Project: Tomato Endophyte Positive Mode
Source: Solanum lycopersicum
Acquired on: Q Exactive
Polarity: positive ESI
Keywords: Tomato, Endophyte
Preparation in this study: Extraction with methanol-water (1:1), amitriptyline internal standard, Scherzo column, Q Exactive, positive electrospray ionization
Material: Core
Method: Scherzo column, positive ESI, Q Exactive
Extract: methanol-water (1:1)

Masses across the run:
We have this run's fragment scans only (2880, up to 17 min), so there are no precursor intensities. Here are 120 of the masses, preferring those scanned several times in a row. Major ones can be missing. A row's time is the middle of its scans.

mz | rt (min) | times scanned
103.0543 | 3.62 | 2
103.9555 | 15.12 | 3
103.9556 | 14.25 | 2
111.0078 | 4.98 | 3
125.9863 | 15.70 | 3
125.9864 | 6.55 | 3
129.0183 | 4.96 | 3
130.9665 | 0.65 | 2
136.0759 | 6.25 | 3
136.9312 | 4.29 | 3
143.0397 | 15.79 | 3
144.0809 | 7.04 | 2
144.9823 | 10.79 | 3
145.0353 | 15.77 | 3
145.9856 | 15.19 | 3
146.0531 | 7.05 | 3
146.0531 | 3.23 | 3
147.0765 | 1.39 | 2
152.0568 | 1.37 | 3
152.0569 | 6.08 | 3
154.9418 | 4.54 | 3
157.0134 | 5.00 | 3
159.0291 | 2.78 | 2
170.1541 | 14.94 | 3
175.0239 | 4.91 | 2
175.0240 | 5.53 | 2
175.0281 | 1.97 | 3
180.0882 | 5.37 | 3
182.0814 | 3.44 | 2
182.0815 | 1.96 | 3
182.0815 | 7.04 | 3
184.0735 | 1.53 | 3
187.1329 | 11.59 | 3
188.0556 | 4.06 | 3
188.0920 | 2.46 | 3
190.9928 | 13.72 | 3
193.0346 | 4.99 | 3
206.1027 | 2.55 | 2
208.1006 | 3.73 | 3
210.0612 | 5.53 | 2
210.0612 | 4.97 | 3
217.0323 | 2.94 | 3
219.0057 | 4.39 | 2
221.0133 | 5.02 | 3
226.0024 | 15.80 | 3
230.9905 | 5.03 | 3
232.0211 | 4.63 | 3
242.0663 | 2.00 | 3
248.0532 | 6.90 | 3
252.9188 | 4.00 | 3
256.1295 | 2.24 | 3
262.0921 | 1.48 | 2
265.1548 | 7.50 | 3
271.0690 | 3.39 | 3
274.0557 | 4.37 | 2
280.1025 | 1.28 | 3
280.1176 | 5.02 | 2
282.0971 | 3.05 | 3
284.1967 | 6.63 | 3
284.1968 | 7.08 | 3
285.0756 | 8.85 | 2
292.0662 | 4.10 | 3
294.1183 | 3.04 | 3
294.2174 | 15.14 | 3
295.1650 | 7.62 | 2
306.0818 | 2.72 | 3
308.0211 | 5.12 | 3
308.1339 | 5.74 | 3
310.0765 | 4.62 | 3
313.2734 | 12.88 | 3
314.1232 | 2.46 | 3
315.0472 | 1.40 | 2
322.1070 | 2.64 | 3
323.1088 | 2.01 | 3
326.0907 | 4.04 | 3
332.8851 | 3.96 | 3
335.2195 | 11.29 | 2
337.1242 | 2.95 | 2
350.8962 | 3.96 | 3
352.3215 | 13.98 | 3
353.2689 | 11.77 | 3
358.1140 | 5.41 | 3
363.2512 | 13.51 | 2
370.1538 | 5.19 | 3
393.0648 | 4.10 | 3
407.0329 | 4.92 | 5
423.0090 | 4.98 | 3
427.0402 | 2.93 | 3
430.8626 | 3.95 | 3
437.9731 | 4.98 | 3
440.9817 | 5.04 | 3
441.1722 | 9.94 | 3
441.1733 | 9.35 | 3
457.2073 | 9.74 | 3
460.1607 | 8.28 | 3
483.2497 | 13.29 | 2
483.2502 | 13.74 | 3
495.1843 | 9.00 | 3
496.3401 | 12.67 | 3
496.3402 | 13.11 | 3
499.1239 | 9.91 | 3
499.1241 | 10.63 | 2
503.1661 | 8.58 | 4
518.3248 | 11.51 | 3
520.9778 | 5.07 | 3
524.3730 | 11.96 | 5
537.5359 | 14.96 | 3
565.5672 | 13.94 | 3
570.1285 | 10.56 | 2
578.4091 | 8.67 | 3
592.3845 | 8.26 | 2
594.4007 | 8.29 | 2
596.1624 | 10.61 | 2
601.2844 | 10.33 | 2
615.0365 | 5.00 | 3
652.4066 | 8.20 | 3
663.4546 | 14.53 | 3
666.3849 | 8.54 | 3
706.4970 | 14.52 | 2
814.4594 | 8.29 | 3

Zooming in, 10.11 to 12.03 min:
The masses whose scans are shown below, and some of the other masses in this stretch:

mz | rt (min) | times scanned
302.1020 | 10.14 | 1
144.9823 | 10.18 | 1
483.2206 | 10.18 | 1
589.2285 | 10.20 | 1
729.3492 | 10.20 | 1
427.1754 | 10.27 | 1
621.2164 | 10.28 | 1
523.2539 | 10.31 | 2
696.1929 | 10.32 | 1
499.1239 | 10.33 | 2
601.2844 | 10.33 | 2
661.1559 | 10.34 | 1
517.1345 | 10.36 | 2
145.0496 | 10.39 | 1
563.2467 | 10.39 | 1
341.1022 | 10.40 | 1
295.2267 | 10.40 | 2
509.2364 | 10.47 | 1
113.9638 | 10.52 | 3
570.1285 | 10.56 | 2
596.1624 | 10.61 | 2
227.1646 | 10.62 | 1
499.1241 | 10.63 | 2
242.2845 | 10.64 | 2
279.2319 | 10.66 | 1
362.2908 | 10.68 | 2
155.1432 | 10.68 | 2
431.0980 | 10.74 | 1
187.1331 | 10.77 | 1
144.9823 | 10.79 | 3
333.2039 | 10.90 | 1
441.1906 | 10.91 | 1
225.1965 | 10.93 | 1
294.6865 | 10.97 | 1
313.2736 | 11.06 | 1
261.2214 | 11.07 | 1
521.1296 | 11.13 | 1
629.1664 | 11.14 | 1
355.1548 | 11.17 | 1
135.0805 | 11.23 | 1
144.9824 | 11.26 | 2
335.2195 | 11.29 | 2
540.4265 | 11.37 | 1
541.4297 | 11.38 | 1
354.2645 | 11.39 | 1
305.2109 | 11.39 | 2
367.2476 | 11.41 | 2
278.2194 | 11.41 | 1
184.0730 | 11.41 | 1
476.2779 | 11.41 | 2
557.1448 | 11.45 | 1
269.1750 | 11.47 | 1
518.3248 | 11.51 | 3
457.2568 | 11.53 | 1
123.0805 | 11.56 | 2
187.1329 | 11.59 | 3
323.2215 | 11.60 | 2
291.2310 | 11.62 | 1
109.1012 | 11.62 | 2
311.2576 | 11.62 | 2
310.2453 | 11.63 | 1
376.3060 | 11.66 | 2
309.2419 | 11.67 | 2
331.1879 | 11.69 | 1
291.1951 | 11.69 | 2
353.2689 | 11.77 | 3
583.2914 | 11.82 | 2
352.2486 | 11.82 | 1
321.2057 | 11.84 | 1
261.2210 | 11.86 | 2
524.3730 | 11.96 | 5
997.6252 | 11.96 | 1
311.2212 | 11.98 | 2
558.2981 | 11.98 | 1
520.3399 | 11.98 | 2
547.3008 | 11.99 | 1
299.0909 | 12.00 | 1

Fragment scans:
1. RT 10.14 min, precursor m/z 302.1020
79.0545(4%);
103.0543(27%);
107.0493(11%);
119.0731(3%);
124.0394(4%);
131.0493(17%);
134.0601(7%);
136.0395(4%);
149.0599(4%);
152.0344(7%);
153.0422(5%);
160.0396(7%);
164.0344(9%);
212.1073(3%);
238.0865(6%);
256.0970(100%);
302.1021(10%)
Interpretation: C16H16NO5+; most likely C16H15NO5 as [M+H]+. No structure assigned. (p = 0.99).
Assigned peaks: 79.0545 = C6H7+; 103.0543 = C8H7+; 107.0493 = C7H7O+; 131.0493 = C9H7O+; 134.0601 = C8H8NO+; 136.0395 = C7H6NO2+; 152.0344 = C7H6NO3+; 160.0396 = C9H6NO2+; 164.0344 = C8H6NO3+; 238.0865 = C15H12NO2+; 256.0970 = C15H14NO3+; 302.1021 = C16H16NO5+ (precursor)
Structure candidates for C16H15NO5 [M+H]+, most likely first: O=C(O)c1ccc(O)c(NC(Cc2ccccc2)C(=O)O)c1 14%; other 86%

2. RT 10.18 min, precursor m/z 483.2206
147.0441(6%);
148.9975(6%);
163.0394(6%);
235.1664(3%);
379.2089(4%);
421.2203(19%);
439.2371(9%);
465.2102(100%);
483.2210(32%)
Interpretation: C22H36NaO10+; most likely C22H36O10 as [M+Na]+. No structure assigned. (p = 0.91).
Assigned peaks: 147.0441 = C9H7O2+; 163.0394 = C9H7O3+; 421.2203 = C21H34NaO7+; 465.2102 = C22H34NaO9+; 483.2210 = C22H36NaO10+ (precursor)

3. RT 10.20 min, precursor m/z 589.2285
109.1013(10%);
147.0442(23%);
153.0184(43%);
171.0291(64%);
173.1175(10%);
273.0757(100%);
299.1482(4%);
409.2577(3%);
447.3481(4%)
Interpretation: Tentative composition C30H37O12+. (p = 0.53).
Assigned peaks: 109.1013 = C8H13+; 147.0442 = C9H7O2+; 153.0184 = C7H5O4+; 171.0291 = C7H7O5+; 173.1175 = C9H17O3+; 273.0757 = C15H13O5+

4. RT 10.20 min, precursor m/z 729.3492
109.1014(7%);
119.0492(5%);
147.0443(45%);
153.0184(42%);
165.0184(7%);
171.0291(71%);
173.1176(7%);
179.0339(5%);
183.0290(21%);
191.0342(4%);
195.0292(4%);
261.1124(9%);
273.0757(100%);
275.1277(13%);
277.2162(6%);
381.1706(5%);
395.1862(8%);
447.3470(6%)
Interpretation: Formula candidates: C39H53O13+ 0.77. If right, neutral C39H52O13, [M+H]+. Under C39H53O13+: fragments: 447.3470 C28H47O4+, 395.1862 C24H27O5+, 381.1706 C23H25O5+, 277.2162 C18H29O2+, 275.1277 C16H19O4+, 273.0757 C15H13O5+, 261.1124 C15H17O4+, 195.0292 C9H7O5+, 191.0342 C10H7O4+, 183.0290 C8H7O5+, 179.0339 C9H7O4+, 173.1176 C9H17O3+, 171.0291 C7H7O5+, 165.0184 C8H5O4+, 153.0184 C7H5O4+, 147.0443 C9H7O2+, 119.0492 C8H7O+, 109.1014 C8H13+.

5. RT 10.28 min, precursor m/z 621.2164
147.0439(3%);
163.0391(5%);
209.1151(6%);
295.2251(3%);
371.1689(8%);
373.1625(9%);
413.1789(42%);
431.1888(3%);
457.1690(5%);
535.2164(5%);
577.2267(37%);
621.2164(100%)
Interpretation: C28H38NaO14+; most likely C28H38O14 as [M+Na]+. No structure assigned. (p = 0.99).
Assigned peaks: 147.0439 = C9H7O2+; 163.0391 = C9H7O3+; 209.1151 = C10H18NaO3+; 295.2251 = C16H32NaO3+; 373.1625 = C19H26NaO6+; 413.1789 = C18H30NaO9+; 431.1888 = C18H32NaO10+; 535.2164 = C25H36NaO11+; 577.2267 = C27H38NaO12+; 621.2164 = C28H38NaO14+ (precursor)

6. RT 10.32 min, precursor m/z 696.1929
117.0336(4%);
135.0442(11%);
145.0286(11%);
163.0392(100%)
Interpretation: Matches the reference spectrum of 3,4,5-tricaffeoylquinic acid. Formula C34H30O15, ion [M+NH4]+, structure O=C(C=Cc1ccc(O)c(O)c1)OC1CC(O)(C(=O)O)CC(OC(=O)C=Cc2ccc(O)c(O)c2)C1OC(=O)C=Cc1ccc(O)c(O)c1.
Assigned peaks: 117.0336 = C8H5O+; 135.0442 = C8H7O2+; 145.0286 = C9H5O2+; 163.0392 = C9H7O3+ caffeoyl acylium

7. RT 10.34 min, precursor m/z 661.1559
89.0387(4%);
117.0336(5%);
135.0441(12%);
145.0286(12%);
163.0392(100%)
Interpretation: Ion formula C34H29O14+; adduct and structure open. (p = 1.00).
Assigned peaks: 117.0336 = C8H5O+; 135.0441 = C8H7O2+; 145.0286 = C9H5O2+; 163.0392 = C9H7O3+
Structure candidates, most likely first: O=C(C=Cc1ccc(O)c(O)c1)OC1C=C(C(=O)O)CC(OC(=O)C=Cc2ccc(O)c(O)c2)C1OC(=O)C=Cc1ccc(O)c(O)c1 as [M+H]+ 14%; 3,4,5-tricaffeoylquinic acid, O=C(C=Cc1ccc(O)c(O)c1)OC1CC(O)(C(=O)O)CC(OC(=O)C=Cc2ccc(O)c(O)c2)C1OC(=O)C=Cc1ccc(O)c(O)c1 as [M+H-H2O]+ 10%; 1,3,5-Tricaffeoylquinic acid, O=C(C=Cc1ccc(O)c(O)c1)OC1CC(OC(=O)C=Cc2ccc(O)c(O)c2)(C(=O)O)CC(OC(=O)C=Cc2ccc(O)c(O)c2)C1O as [M+H-H2O]+ 10%; O=C(C=Cc1ccc(O)c(O)c1)OC1CCC(O)(C(=O)O)C(OC(=O)C=Cc2ccc(O)c(O)c2)C1OC(=O)C=Cc1ccc(O)c(O)c1 as [M+H-H2O]+ 6%; O=C(C=Cc1ccc(O)c(O)c1)OC1CC(OC(=O)C=Cc2ccc(O)c(O)c2)(C(=O)O)CC(O)C1OC(=O)C=Cc1ccc(O)c(O)c1 as [M+H-H2O]+ 5%; other 55%

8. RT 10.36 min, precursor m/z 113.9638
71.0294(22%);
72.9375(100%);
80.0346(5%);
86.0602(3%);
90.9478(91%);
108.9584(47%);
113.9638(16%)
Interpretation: Probably not a sample metabolite as such: iron adduct ion, FeC2H4NO+. (p = 0.97)

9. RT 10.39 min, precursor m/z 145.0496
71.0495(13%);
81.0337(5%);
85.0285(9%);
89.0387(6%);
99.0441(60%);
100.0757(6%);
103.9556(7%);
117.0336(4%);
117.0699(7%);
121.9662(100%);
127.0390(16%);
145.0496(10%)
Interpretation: Ion formula C6H9O4+; adduct and structure open. Some main peaks are unassigned, so the spectrum may be mixed.

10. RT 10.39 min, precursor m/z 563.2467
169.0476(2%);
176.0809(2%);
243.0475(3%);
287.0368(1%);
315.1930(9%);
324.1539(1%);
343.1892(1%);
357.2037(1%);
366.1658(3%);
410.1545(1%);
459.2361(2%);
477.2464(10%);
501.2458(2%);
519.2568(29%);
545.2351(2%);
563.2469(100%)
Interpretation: C27H40NaO11+; most likely C27H40O11 as [M+Na]+. No structure assigned. (p = 0.91).
Assigned peaks: 169.0476 = C6H10NaO4+; 243.0475 = C8H12NaO7+; 287.0368 = C9H12NaO9+; 315.1930 = C18H28NaO3+; 357.2037 = C20H30NaO4+; 459.2361 = C24H36NaO7+; 477.2464 = C24H38NaO8+; 501.2458 = C26H38NaO8+; 519.2568 = C26H40NaO9+; 545.2351 = C27H38NaO10+; 563.2469 = C27H40NaO11+ (precursor)

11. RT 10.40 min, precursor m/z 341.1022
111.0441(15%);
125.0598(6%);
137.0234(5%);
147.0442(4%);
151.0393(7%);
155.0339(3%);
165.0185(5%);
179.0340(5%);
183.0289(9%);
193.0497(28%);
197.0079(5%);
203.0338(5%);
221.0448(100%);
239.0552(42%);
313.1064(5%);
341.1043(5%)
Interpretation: C19H17O6+; most likely C19H16O6 as [M+H]+. No structure assigned. (p = 0.73).
Assigned peaks: 111.0441 = C6H7O2+; 125.0598 = C7H9O2+; 137.0234 = C7H5O3+; 151.0393 = C8H7O3+; 165.0185 = C8H5O4+; 179.0340 = C9H7O4+; 183.0289 = C8H7O5+; 193.0497 = C10H9O4+; 197.0079 = C8H5O6+; 203.0338 = C11H7O4+; 221.0448 = C11H9O5+; 239.0552 = C11H11O6+; 313.1064 = C18H17O5+; 341.1043 = C19H17O6+ (precursor)

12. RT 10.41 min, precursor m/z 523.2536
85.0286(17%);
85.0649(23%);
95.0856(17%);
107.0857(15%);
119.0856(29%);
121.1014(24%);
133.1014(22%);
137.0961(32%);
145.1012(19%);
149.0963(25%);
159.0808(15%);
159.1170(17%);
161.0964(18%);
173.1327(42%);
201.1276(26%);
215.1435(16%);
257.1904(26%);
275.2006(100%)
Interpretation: Ion formula C27H39O10+; adduct and structure open. (p = 0.91).
Assigned peaks: 85.0286 = C4H5O2+; 85.0649 = C5H9O+; 95.0856 = C7H11+; 107.0857 = C8H11+; 119.0856 = C9H11+; 121.1014 = C9H13+; 133.1014 = C10H13+; 137.0961 = C9H13O+; 145.1012 = C11H13+; 149.0963 = C10H13O+; 159.0808 = C11H11O+; 159.1170 = C12H15+; 161.0964 = C11H13O+; 173.1327 = C13H17+; 201.1276 = C14H17O+; 215.1435 = C15H19O+; 257.1904 = C18H25O+; 275.2006 = C18H27O2+

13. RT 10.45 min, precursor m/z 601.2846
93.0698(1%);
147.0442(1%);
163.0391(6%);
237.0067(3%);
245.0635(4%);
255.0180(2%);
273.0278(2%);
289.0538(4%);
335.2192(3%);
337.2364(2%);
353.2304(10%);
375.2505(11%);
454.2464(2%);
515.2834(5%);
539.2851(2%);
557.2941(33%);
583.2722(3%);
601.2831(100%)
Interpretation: Tentative composition C27H46NaO13+. (p = 0.66).
Assigned peaks: 163.0391 = C9H7O3+; 245.0635 = C8H14NaO7+; 289.0538 = C9H14NaO9+; 335.2192 = C18H32NaO4+; 353.2304 = C18H34NaO5+; 375.2505 = C21H36NaO4+; 515.2834 = C24H44NaO10+; 539.2851 = C26H44NaO10+; 557.2941 = C26H46NaO11+; 583.2722 = C27H44NaO12+; 601.2831 = C27H46NaO13+ (precursor)

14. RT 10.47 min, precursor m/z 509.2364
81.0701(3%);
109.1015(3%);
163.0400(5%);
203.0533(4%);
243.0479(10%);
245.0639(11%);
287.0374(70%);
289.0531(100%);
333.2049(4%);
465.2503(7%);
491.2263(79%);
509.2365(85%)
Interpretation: C24H38NaO10+; most likely C24H38O10 as [M+Na]+. No structure assigned. (p = 0.95).
Assigned peaks: 163.0400 = C9H7O3+; 243.0479 = C8H12NaO7+; 245.0639 = C8H14NaO7+; 287.0374 = C9H12NaO9+; 289.0531 = C9H14NaO9+; 491.2263 = C24H36NaO9+; 509.2365 = C24H38NaO10+ (precursor)

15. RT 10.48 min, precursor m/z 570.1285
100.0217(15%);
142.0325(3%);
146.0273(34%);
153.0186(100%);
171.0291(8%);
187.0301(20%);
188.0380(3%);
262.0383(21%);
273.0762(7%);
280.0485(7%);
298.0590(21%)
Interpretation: Formula candidates: C24H28NO13S+ 0.90. If right, neutral C24H24O13S, [M+NH4]+. Under C24H28NO13S+: fragment formulas: 298.0590 C9H16NO8S+, 280.0485 C9H14NO7S+, 273.0762 C15H13O5+, 262.0383 C9H12NO6S+, 171.0291 C7H7O5+, 153.0186 C7H5O4+.

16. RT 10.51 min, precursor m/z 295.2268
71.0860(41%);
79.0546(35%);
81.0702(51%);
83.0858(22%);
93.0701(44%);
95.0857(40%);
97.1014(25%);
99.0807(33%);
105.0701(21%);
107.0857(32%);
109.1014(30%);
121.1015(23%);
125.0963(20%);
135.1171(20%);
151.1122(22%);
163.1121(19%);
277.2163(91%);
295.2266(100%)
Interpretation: A weak lead: FA 18:3;O, C18H30O3, [M+H]+. (p = 0.53).
Assigned peaks: 71.0860 = C5H11+; 79.0546 = C6H7+; 81.0702 = C6H9+; 83.0858 = C6H11+; 93.0701 = C7H9+; 95.0857 = C7H11+; 97.1014 = C7H13+; 99.0807 = C6H11O+; 105.0701 = C8H9+; 107.0857 = C8H11+; 109.1014 = C8H13+; 121.1015 = C9H13+; 125.0963 = C8H13O+; 135.1171 = C10H15+; 151.1122 = C10H15O+; 163.1121 = C11H15O+; 277.2163 = C18H29O2+; 295.2266 = C18H31O3+ (precursor)

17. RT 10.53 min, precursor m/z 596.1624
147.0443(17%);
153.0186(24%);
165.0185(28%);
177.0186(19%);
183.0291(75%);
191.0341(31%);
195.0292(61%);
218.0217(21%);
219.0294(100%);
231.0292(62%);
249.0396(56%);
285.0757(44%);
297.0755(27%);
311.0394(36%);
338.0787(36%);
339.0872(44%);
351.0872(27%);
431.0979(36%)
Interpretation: Tentative composition C26H30NO15+. (p = 0.70).
Assigned peaks: 147.0443 = C9H7O2+; 153.0186 = C7H5O4+; 165.0185 = C8H5O4+; 177.0186 = C9H5O4+; 183.0291 = C8H7O5+; 191.0341 = C10H7O4+; 195.0292 = C9H7O5+; 218.0217 = C11H6O5+•; 219.0294 = C11H7O5+; 231.0292 = C12H7O5+; 249.0396 = C12H9O6+; 285.0757 = C16H13O5+; 297.0755 = C17H13O5+; 311.0394 = C13H11O9+; 338.0787 = C19H14O6+•; 339.0872 = C19H15O6+; 351.0872 = C20H15O6+; 431.0979 = C21H19O10+

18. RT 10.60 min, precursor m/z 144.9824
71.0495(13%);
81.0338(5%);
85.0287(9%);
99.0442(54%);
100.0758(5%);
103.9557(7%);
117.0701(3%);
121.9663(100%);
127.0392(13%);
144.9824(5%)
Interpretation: Likely inorganic or metal-containing ion. A better scan would help confirm this. (p = 0.78)

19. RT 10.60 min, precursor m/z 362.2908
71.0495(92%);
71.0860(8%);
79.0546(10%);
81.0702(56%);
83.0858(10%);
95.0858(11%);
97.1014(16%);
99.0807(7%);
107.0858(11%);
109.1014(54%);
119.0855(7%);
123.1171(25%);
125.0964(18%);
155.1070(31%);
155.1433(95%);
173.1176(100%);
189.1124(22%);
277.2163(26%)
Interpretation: A weak lead: FA 19:1;O3, C19H36O5, [M+NH4]+. (p = 0.64).
Assigned peaks: 71.0495 = C4H7O+; 71.0860 = C5H11+; 79.0546 = C6H7+; 81.0702 = C6H9+; 83.0858 = C6H11+; 95.0858 = C7H11+; 97.1014 = C7H13+; 99.0807 = C6H11O+; 107.0858 = C8H11+; 109.1014 = C8H13+; 119.0855 = C9H11+; 123.1171 = C9H15+; 125.0964 = C8H13O+; 155.1070 = C9H15O2+; 155.1433 = C10H19O+; 173.1176 = C9H17O3+; 189.1124 = C9H17O4+; 277.2163 = C18H29O2+

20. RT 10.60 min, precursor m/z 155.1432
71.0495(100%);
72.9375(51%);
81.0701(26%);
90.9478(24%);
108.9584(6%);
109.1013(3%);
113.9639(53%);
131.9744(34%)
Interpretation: C10H19O+; most likely C10H18O as [M+H]+. No structure assigned. Some main peaks are unassigned, so the spectrum may be mixed.

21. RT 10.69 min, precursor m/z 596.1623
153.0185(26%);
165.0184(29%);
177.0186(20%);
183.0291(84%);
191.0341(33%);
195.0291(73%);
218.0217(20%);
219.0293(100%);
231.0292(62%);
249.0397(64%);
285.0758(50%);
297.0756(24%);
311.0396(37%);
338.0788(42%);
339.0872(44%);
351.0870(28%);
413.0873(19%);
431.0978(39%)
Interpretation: Tentative composition C26H30NO15+. (p = 0.70).
Assigned peaks: 153.0185 = C7H5O4+; 165.0184 = C8H5O4+; 177.0186 = C9H5O4+; 183.0291 = C8H7O5+; 191.0341 = C10H7O4+; 195.0291 = C9H7O5+; 218.0217 = C11H6O5+•; 219.0293 = C11H7O5+; 231.0292 = C12H7O5+; 249.0397 = C12H9O6+; 285.0758 = C16H13O5+; 297.0756 = C17H13O5+; 311.0396 = C13H11O9+; 338.0788 = C19H14O6+•; 339.0872 = C19H15O6+; 351.0870 = C20H15O6+; 413.0873 = C21H17O9+; 431.0978 = C21H19O10+

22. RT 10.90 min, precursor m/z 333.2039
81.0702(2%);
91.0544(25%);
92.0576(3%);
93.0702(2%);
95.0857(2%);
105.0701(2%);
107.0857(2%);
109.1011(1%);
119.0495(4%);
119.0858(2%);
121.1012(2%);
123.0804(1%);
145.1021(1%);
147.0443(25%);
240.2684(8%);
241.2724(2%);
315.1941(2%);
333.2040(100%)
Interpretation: C18H30NaO4+; most likely C18H30O4 as [M+Na]+. No structure assigned. A better scan would help confirm this. (p = 0.88).
Assigned peaks: 81.0702 = C6H9+; 91.0544 = C7H7+; 93.0702 = C7H9+; 95.0857 = C7H11+; 105.0701 = C8H9+; 107.0857 = C8H11+; 109.1011 = C8H13+; 119.0495 = C8H7O+; 119.0858 = C9H11+; 121.1012 = C9H13+; 123.0804 = C8H11O+; 145.1021 = C11H13+; 147.0443 = C9H7O2+; 315.1941 = C18H28NaO3+; 333.2040 = C18H30NaO4+ (precursor)

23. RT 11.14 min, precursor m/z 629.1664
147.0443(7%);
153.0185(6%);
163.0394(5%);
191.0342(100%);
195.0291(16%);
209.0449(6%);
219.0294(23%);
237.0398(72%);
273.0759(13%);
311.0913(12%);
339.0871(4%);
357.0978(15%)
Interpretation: C34H29O12+; most likely C34H28O12 as [M+H]+. No structure assigned. (p = 0.83).
Assigned peaks: 147.0443 = C9H7O2+; 153.0185 = C7H5O4+; 163.0394 = C9H7O3+; 191.0342 = C10H7O4+; 195.0291 = C9H7O5+; 209.0449 = C10H9O5+; 219.0294 = C11H7O5+; 237.0398 = C11H9O6+; 273.0759 = C15H13O5+; 311.0913 = C18H15O5+; 339.0871 = C19H15O6+; 357.0978 = C19H17O7+

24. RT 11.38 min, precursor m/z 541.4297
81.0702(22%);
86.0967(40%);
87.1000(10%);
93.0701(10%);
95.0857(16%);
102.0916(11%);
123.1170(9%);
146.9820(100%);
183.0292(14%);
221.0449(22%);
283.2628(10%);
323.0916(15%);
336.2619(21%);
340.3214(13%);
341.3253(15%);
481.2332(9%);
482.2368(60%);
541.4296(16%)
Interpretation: Ion formula C31H58NO6+; adduct and structure open. The selected precursor is its M+1 isotope peak.

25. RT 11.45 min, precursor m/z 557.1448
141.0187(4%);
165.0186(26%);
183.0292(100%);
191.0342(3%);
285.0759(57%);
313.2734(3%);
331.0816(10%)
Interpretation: C31H25O10+; most likely C31H24O10 as [M+H]+. No structure assigned. (p = 0.89).
Assigned peaks: 141.0187 = C6H5O4+; 165.0186 = C8H5O4+; 183.0292 = C8H7O5+; 285.0759 = C16H13O5+; 331.0816 = C17H15O7+
Structure candidates for C31H24O10 [M+H]+, most likely first: O=C1CC(c2ccc(O)cc2)Oc2cc(O)c(Cc3c(O)cc(O)c4c3OC(c3ccc(O)cc3)CC4=O)c(O)c21 (in silico) 10%; O=C(C=Cc1ccc(O)cc1)c1c(O)cc(O)c(Cc2c(O)cc(O)c(C(=O)C=Cc3ccc(O)cc3)c2O)c1O (in silico) 9%; other 81%

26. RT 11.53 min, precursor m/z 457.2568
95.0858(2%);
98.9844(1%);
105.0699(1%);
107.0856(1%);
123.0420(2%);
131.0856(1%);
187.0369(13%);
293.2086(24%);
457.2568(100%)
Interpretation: C25H38NaO6+; most likely C25H38O6 as [M+Na]+. No structure assigned. (p = 0.89).
Assigned peaks: 95.0858 = C7H11+; 105.0699 = C8H9+; 123.0420 = C5H8NaO2+; 187.0369 = C9H8NaO3+; 293.2086 = C16H30NaO3+; 457.2568 = C25H38NaO6+ (precursor)

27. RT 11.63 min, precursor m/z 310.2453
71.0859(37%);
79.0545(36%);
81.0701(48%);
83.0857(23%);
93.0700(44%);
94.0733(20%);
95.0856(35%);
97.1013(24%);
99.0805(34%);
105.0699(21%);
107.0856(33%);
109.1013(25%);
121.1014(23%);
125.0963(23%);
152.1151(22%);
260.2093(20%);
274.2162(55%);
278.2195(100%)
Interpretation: Tentative composition C19H33O3+. The selected precursor is its M+1 isotope peak. (p = 0.90)

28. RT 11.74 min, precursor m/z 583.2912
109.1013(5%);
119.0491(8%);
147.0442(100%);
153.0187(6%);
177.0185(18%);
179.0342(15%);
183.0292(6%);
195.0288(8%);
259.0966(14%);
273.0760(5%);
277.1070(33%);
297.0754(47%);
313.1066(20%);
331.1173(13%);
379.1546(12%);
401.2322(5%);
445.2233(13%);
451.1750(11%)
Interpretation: Tentative composition C33H43O9+. (p = 0.69).
Assigned peaks: 109.1013 = C8H13+; 119.0491 = C8H7O+; 147.0442 = C9H7O2+; 153.0187 = C7H5O4+; 177.0185 = C9H5O4+; 179.0342 = C9H7O4+; 183.0292 = C8H7O5+; 195.0288 = C9H7O5+; 259.0966 = C15H15O4+; 273.0760 = C15H13O5+; 277.1070 = C15H17O5+; 297.0754 = C17H13O5+; 313.1066 = C18H17O5+; 331.1173 = C18H19O6+; 379.1546 = C23H23O5+; 401.2322 = C24H33O5+; 445.2233 = C25H33O7+; 451.1750 = C26H27O7+

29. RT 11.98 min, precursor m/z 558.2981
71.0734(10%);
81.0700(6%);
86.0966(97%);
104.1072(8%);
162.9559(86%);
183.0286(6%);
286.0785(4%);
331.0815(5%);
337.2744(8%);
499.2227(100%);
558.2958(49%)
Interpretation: C26H50KNO7P+; most likely C26H50NO7P as [M+K]+. No structure assigned. (p = 0.74).
Assigned peaks: 81.0700 = C6H9+; 86.0966 = C5H12N+; 104.1072 = C5H14NO+; 162.9559 = C2H5KO4P+; 337.2744 = C21H37O3+; 499.2227 = C23H41KO7P+; 558.2958 = C26H50KNO7P+ (precursor)

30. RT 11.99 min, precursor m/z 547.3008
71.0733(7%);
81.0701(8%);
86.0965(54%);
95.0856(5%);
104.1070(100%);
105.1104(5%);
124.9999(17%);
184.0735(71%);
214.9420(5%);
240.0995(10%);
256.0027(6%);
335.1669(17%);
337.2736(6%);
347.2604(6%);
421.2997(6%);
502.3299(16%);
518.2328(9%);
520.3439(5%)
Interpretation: Small ions: 104.1070 C5H14NO+, 95.0856 C7H11+, 86.0965 C5H12N+, 81.0701 C6H9+. Possible markers: 104.1070 (choline).

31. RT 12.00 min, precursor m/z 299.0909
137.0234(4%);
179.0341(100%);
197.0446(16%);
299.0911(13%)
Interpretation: Tentative composition C17H15O5+. (p = 0.51).
Assigned peaks: 179.0341 = C9H7O4+; 197.0446 = C9H9O5+; 299.0911 = C17H15O5+ (precursor)

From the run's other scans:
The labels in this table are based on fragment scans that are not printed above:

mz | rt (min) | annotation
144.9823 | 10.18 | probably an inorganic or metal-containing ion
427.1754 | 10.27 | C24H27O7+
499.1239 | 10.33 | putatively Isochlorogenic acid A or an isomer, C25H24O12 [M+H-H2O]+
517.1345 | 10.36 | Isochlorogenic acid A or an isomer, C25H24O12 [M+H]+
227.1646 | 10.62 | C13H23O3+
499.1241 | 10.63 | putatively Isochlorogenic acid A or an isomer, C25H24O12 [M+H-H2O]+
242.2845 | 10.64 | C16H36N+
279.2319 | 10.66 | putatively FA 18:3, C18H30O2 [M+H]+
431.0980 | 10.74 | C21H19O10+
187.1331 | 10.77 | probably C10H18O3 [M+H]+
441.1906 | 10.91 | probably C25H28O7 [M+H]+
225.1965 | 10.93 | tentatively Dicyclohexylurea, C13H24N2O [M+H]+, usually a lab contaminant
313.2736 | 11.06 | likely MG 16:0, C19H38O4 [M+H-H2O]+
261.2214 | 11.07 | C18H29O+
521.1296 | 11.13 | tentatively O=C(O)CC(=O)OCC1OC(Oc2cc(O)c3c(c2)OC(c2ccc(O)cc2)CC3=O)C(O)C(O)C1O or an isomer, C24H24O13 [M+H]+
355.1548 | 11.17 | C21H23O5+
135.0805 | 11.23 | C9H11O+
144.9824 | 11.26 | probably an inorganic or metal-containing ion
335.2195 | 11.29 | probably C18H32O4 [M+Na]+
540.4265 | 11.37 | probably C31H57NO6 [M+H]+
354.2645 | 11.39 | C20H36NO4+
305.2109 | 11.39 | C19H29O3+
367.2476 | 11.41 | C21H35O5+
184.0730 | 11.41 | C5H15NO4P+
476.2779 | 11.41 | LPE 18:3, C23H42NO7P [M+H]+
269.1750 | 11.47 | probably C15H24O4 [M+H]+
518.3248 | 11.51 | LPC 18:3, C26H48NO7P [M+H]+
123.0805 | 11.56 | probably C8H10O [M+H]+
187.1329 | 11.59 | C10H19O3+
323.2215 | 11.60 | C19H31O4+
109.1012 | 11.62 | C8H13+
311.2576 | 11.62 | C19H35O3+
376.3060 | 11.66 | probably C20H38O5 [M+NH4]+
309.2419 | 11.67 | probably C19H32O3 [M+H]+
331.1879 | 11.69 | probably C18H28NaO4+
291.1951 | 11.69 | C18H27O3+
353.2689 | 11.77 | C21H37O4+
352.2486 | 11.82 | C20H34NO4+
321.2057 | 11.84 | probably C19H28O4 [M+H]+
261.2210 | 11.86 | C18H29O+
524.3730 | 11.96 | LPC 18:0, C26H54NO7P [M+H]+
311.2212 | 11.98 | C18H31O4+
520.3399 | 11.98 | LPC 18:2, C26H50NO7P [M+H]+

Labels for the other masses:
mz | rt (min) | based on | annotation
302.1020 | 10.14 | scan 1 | probably C16H15NO5 [M+H]+
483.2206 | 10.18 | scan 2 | probably C22H36O10 [M+Na]+
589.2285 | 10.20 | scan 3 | tentatively C30H37O12+
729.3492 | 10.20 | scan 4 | unlabelled
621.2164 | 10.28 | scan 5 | probably C28H38O14 [M+Na]+
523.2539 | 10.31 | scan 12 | C27H39O10+
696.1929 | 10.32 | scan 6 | putatively 3,4,5-tricaffeoylquinic acid, C34H30O15 [M+NH4]+
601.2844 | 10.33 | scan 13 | tentatively C27H46NaO13+
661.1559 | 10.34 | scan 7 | C34H29O14+
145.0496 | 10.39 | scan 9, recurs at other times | probably C6H9O4+ (the spectrum may be mixed) (perhaps background, or a peak's tail)
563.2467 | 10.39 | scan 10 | probably C27H40O11 [M+Na]+
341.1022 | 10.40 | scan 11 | probably C19H16O6 [M+H]+
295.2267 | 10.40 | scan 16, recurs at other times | tentatively FA 18:3;O, C18H30O3 [M+H]+ (perhaps background, or a peak's tail)
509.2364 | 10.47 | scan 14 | probably C24H38O10 [M+Na]+
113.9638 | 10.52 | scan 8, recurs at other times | probably an iron adduct ion (perhaps background, or a peak's tail)
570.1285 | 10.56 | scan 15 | unlabelled
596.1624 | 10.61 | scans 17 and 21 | tentatively C26H30NO15+
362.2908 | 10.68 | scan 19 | tentatively FA 19:1;O3, C19H36O5 [M+NH4]+
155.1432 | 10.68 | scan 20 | probably C10H18O [M+H]+ (the spectrum may be mixed)
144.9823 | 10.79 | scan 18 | probably an inorganic or metal-containing ion
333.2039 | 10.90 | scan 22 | probably C18H30O4 [M+Na]+
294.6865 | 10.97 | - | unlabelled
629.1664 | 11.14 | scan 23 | probably C34H28O12 [M+H]+
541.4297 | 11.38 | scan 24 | perhaps an isotope peak of C31H58NO6+
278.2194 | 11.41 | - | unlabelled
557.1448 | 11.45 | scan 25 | probably C31H24O10 [M+H]+
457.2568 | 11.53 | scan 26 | probably C25H38O6 [M+Na]+
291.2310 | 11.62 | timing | probably [M+H-H2O]+ of the molecule that gives 309.2419 (C19H32O3)
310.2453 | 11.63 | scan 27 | perhaps an isotope peak of C19H33O3+
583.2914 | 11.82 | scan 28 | tentatively C33H43O9+
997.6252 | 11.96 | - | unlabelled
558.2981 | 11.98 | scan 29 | probably C26H50NO7P [M+K]+
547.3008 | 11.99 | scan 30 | unlabelled
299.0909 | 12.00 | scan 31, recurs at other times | tentatively C17H15O5+ (perhaps background, or a peak's tail)

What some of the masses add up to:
- At 11.67 min, 2 masses probably come from one molecule, C19H32O3: 309.2419 [M+H]+ and 291.2310 [M+H-H2O]+.